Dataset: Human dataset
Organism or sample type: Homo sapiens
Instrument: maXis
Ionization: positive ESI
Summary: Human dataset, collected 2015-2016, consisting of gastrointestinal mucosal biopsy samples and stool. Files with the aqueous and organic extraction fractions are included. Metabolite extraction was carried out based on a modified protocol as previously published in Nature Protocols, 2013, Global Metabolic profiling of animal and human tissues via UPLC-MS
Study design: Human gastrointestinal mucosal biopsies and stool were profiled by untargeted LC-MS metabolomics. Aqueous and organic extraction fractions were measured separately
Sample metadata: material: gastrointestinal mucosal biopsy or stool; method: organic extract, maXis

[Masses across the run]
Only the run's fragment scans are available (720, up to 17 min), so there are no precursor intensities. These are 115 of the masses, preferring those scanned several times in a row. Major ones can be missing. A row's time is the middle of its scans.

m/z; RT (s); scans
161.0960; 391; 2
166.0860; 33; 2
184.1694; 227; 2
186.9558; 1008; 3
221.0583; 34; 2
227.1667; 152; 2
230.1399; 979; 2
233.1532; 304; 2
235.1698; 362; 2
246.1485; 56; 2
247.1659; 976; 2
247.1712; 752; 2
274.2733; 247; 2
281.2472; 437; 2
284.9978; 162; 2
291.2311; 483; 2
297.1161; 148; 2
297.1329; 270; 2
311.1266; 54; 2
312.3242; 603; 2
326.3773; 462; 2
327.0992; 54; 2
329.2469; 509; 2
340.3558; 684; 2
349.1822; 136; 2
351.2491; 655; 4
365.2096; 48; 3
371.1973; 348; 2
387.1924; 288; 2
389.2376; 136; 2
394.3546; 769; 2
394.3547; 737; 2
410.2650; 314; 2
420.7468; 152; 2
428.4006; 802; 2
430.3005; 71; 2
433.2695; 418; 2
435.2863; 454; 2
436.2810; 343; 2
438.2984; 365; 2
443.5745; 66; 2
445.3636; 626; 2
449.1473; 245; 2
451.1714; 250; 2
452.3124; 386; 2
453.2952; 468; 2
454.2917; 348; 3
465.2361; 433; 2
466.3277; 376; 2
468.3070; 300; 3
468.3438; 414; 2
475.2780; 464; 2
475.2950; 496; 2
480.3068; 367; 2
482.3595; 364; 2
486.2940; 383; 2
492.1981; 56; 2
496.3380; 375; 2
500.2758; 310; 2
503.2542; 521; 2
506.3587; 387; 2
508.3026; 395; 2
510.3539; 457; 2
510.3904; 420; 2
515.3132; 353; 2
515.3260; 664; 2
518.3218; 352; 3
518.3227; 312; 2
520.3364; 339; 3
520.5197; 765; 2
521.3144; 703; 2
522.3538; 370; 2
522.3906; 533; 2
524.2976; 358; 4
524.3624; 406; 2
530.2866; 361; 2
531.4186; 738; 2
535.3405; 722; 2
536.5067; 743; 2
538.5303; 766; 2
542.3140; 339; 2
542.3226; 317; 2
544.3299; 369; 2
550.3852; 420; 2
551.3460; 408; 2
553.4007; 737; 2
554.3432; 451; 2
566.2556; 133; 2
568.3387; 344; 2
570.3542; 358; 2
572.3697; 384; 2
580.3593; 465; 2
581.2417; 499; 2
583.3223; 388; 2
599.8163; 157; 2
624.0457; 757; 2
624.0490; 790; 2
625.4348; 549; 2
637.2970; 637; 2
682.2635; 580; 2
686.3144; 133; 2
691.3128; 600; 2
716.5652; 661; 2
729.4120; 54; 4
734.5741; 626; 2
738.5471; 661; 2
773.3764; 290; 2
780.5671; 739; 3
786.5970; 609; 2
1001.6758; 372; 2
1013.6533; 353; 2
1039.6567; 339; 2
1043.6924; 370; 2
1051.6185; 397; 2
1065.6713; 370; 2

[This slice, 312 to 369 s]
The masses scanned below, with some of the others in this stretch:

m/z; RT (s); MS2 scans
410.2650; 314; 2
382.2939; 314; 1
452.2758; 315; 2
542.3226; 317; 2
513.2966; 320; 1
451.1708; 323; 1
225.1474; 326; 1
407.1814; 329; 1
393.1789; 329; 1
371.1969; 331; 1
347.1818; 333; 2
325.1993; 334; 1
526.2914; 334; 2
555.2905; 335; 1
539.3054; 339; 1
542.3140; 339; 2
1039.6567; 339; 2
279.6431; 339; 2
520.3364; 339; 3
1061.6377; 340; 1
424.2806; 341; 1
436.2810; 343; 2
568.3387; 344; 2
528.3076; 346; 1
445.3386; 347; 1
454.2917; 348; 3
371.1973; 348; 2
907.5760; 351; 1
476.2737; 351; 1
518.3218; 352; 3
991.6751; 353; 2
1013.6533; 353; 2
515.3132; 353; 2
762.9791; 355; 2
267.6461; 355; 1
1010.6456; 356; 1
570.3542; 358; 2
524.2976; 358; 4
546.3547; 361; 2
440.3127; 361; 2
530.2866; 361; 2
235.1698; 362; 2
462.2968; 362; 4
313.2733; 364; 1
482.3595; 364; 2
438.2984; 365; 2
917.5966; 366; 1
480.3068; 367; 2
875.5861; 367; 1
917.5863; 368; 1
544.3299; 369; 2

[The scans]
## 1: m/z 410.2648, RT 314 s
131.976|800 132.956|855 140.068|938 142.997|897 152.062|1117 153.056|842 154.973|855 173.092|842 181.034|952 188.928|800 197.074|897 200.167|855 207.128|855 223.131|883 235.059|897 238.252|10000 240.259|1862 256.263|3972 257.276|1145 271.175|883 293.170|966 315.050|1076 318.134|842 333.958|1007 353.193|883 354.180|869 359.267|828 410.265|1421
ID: A weak lead: LPE O-14:1, C19H40NO6P, [M+H]+. This scan alone may not settle the call. (p = 0.55)

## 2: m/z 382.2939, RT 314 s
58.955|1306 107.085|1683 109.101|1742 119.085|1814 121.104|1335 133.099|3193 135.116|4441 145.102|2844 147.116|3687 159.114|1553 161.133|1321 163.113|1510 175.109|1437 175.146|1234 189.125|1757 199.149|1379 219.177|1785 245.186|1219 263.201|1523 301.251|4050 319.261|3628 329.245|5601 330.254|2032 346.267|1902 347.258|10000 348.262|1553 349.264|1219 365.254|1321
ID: Neutral losses: H2O + NH3 to 347.258. The ion is C22H40NO4+.

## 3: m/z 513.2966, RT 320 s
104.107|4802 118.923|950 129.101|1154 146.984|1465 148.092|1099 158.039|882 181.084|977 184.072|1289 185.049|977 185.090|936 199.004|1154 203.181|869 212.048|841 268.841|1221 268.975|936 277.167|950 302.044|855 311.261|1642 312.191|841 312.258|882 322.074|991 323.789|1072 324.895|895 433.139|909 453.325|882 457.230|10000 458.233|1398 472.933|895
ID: Small ions: 104.107 C5H14NO+. Possible markers: 104.107 (choline). No formula scored well. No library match.

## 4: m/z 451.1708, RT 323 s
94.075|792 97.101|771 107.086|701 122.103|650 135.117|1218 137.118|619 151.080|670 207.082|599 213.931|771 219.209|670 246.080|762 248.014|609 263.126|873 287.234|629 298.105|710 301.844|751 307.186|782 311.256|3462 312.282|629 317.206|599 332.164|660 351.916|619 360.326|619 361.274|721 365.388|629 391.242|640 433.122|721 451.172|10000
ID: Ion formula probably C24H28NaO7+. This ion alone may not settle the call.

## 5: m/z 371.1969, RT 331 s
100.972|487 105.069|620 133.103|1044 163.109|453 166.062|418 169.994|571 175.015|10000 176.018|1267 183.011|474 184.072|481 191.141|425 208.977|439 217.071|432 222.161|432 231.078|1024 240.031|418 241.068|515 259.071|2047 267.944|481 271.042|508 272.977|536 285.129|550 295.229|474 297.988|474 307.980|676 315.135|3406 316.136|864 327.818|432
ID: Neutral losses: C4H8 to 315.135. Ion formula probably C21H27N2O4+. This scan alone may not settle the call.

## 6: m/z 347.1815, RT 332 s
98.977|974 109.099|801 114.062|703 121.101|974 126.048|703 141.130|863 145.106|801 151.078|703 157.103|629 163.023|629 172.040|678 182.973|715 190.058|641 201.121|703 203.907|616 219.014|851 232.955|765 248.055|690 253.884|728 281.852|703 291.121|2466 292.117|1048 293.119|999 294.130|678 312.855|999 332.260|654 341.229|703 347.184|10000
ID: Neutral losses: C4H8 to 291.121. Ion formula probably C18H28NaO5+. This ion alone may not settle the call.

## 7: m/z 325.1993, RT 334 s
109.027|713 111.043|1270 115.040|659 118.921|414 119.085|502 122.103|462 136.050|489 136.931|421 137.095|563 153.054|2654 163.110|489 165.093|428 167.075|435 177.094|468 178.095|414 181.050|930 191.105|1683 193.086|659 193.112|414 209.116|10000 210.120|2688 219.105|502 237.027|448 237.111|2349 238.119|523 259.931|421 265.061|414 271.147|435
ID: Ion formula probably C18H29O5+. This scan alone may not settle the call.

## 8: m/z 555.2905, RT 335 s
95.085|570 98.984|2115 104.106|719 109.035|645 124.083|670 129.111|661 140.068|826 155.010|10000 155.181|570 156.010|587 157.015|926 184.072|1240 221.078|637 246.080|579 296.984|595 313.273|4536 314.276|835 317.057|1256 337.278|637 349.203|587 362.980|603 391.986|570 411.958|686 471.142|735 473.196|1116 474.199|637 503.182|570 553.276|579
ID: Ion formula probably C30H44NaO8+. (p = 0.54)

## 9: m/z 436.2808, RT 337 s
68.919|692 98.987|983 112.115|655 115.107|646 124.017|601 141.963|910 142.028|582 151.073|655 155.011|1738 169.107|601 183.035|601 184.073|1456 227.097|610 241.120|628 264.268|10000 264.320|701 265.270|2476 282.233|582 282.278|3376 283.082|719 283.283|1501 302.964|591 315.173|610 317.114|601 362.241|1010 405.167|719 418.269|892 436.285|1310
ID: Fragments: 418.269 C21H41NO5P+, 282.278 C18H36NO+, 264.268 C18H34N+, 184.073 C5H15NO4P+. Ion formula probably C21H43NO6P+. (p = 0.87)

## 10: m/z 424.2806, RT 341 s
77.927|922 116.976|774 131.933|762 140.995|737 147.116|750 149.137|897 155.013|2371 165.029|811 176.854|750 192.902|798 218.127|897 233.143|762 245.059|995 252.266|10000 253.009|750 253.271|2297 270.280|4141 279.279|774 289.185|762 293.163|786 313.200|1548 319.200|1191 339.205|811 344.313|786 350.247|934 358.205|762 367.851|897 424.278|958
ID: Ion formula probably C20H43NO6P+.

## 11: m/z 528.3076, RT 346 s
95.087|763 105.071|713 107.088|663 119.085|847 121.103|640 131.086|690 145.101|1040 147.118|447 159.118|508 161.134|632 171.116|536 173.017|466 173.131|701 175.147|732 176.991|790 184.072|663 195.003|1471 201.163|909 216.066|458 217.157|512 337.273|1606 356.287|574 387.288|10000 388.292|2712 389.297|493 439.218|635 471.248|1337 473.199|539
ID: Neutral losses: C2H8NO4P to 387.288. Ion formula probably C27H47NO7P+. (p = 0.82)

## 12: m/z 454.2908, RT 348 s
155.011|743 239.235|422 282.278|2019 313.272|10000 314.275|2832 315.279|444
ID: Level 3: LPE 16:0 | C21H44NO7P | [M+H]+. The spectrum gives chain length, not branching or attachment site.

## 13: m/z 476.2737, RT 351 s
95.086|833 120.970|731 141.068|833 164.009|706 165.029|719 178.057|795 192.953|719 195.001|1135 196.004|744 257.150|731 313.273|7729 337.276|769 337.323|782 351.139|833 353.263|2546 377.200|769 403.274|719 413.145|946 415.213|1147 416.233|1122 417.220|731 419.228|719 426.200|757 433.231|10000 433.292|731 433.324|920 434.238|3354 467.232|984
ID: Appears at about the same time as scan 12, and together they fit one molecule, C21H44NO7P, as [M+H]+ there and [M+Na]+ here. Assigned ions: 433.231 C19H39NaO7P+, 313.273 C19H37O3+, 165.029 C3H11NaO4P+, 95.086 C7H11+. A weak lead: LPE 16:0, C21H44NO7P, [M+Na]+. (p = 0.53)

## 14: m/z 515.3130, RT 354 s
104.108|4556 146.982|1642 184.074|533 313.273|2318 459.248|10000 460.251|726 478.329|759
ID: Ion formula probably C26H47N2O6S+. This ion alone may not settle the call.

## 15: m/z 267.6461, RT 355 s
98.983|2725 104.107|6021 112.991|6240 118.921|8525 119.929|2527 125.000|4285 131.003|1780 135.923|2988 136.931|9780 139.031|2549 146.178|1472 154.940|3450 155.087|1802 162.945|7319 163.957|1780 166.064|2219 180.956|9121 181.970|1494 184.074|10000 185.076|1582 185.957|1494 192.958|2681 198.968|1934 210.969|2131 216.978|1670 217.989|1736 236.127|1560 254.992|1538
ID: No formula scored well. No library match.

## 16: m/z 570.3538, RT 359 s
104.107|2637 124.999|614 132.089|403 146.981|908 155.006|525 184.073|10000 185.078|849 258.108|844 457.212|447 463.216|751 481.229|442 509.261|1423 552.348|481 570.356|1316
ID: Likely formula C30H52NO7P ([M+H]+, ion C30H53NO7P+). (p = 0.94)

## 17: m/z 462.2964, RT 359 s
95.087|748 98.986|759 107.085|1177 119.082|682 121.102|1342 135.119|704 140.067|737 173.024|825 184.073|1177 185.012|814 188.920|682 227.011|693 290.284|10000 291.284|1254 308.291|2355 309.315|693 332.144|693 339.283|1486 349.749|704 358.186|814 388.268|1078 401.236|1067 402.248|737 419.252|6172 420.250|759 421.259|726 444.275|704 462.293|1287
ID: Assigned product ions: 420.250 C20H39NO6P+, 309.315 C21H41O+, 290.284 C20H36N+, 184.073 C5H15NO4P+, 121.102 C9H13+, 107.085 C8H11+. Ion formula probably C23H45NO6P+. (p = 0.79)

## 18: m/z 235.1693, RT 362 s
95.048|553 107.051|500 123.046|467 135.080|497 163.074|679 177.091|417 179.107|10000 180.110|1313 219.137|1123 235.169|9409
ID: Neutral losses: C4H8 to 179.107. Likely formula C15H22O2 ([M+H]+, ion C15H23O2+). This scan alone may not settle the call. (p = 0.88).
Chance of each structure for C15H22O2 [M+H]+:
CCc1ccc(C(=O)OC(CC)C(C)C)cc1, p=12%
not listed, p=88%

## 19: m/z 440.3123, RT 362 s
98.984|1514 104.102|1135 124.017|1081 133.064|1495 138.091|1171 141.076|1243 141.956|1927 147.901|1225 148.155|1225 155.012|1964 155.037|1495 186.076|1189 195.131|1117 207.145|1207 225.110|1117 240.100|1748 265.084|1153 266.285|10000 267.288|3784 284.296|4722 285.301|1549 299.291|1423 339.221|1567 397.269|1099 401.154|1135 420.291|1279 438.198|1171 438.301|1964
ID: Ion formula probably C21H47NO6P+.

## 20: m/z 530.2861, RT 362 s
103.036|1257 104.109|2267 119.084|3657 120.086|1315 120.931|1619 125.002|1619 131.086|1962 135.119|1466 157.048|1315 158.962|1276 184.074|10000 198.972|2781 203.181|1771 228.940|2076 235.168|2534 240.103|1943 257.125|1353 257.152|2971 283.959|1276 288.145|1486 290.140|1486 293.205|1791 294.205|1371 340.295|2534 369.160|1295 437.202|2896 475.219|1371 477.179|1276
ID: Fragments: 294.205 C17H28NO3+, 290.140 C16H20NO4+, 257.152 C10H26O5P+, 240.103 C15H14NO2+, 184.074 C5H15NO4P+, 131.086 C10H11+. Ion formula probably C26H45NO8P+.

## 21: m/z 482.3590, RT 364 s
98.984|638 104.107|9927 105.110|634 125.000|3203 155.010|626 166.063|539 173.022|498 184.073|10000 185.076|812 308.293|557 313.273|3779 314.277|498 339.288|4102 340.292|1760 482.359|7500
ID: Peaks explained: 184.073 C5H15NO4P+, 104.107 C5H14NO+. Probably LPC O-16:0, C24H52NO6P, as [M+H]+. (p = 0.76)

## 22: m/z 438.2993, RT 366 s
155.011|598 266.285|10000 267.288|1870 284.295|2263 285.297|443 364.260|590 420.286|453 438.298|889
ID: C21H44NO6P, seen as [M+H]+: LPE O-16:1.

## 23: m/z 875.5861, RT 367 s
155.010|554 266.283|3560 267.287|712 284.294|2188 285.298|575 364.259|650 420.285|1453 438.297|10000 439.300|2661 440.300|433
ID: Appears at about the same time as scan 22, and together they fit one molecule, C21H44NO6P, as [M+H]+ there and [2M+H]+ here. The ion is then C42H89N2O12P2+.

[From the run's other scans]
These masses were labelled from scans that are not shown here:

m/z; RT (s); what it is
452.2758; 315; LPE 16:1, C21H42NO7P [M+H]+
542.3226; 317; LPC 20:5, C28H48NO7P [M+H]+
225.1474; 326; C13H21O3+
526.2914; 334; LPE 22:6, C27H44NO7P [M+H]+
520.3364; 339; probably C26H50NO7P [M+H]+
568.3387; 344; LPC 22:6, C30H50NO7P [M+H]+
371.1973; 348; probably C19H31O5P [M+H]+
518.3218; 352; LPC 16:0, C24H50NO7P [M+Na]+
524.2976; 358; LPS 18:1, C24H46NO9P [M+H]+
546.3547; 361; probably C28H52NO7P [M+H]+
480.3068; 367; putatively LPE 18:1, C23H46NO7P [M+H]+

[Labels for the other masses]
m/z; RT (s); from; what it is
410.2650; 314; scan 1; tentatively LPE O-14:1, C19H40NO6P [M+H]+
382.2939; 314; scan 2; probably C22H40NO4+
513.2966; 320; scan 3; unlabelled
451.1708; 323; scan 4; tentatively C24H28NaO7+
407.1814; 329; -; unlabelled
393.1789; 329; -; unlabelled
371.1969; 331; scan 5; tentatively C21H27N2O4+
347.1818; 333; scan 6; tentatively C18H28NaO5+
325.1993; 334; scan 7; tentatively C18H29O5+
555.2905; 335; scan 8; tentatively C30H44NaO8+
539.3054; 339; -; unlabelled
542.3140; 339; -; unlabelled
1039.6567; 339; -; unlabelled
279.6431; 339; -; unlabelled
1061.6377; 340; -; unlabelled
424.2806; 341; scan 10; tentatively C20H43NO6P+
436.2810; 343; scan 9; tentatively C21H43NO6P+
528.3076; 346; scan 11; tentatively C27H47NO7P+
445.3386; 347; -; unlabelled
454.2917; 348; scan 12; LPE 16:0, C21H44NO7P [M+H]+
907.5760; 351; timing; probably [2M+H]+ of the molecule that gives 454.2917 (LPE 16:0)
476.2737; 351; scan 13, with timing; probably [M+Na]+ of the molecule that gives 454.2917 (LPE 16:0)
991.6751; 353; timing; probably [2M+H]+ of the molecule that gives 518.3218 (LPC 16:0)
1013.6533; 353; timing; probably [2M+Na]+ of the molecule that gives 518.3218 (LPC 16:0)
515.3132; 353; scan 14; tentatively C26H47N2O6S+
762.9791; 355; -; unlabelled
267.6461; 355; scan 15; unlabelled
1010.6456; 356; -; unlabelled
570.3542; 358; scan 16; probably C30H52NO7P [M+H]+
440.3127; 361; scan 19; tentatively C21H47NO6P+
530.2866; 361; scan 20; tentatively C26H45NO8P+
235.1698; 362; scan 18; probably C15H22O2 [M+H]+
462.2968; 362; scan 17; tentatively C23H45NO6P+
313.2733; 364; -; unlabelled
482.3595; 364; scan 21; likely LPC O-16:0, C24H52NO6P [M+H]+
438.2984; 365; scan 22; putatively LPE O-16:1, C21H44NO6P [M+H]+
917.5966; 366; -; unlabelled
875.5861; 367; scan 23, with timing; probably [2M+H]+ of the molecule that gives 438.2984 (putatively LPE O-16:1)
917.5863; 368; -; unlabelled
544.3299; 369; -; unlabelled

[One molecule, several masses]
- At 348 s, 3 masses probably come from one molecule, LPE 16:0 (C21H44NO7P): 454.2917 [M+H]+, 476.2737 [M+Na]+ and 907.5760 [2M+H]+.
- At 352 s, 3 masses probably come from one molecule, LPC 16:0 (C24H50NO7P): 518.3218 [M+Na]+, 991.6751 [2M+H]+ and 1013.6533 [2M+Na]+.
- At 365 s, 2 masses probably come from one molecule, putatively LPE O-16:1 (C21H44NO6P): 438.2984 [M+H]+ and 875.5861 [2M+H]+.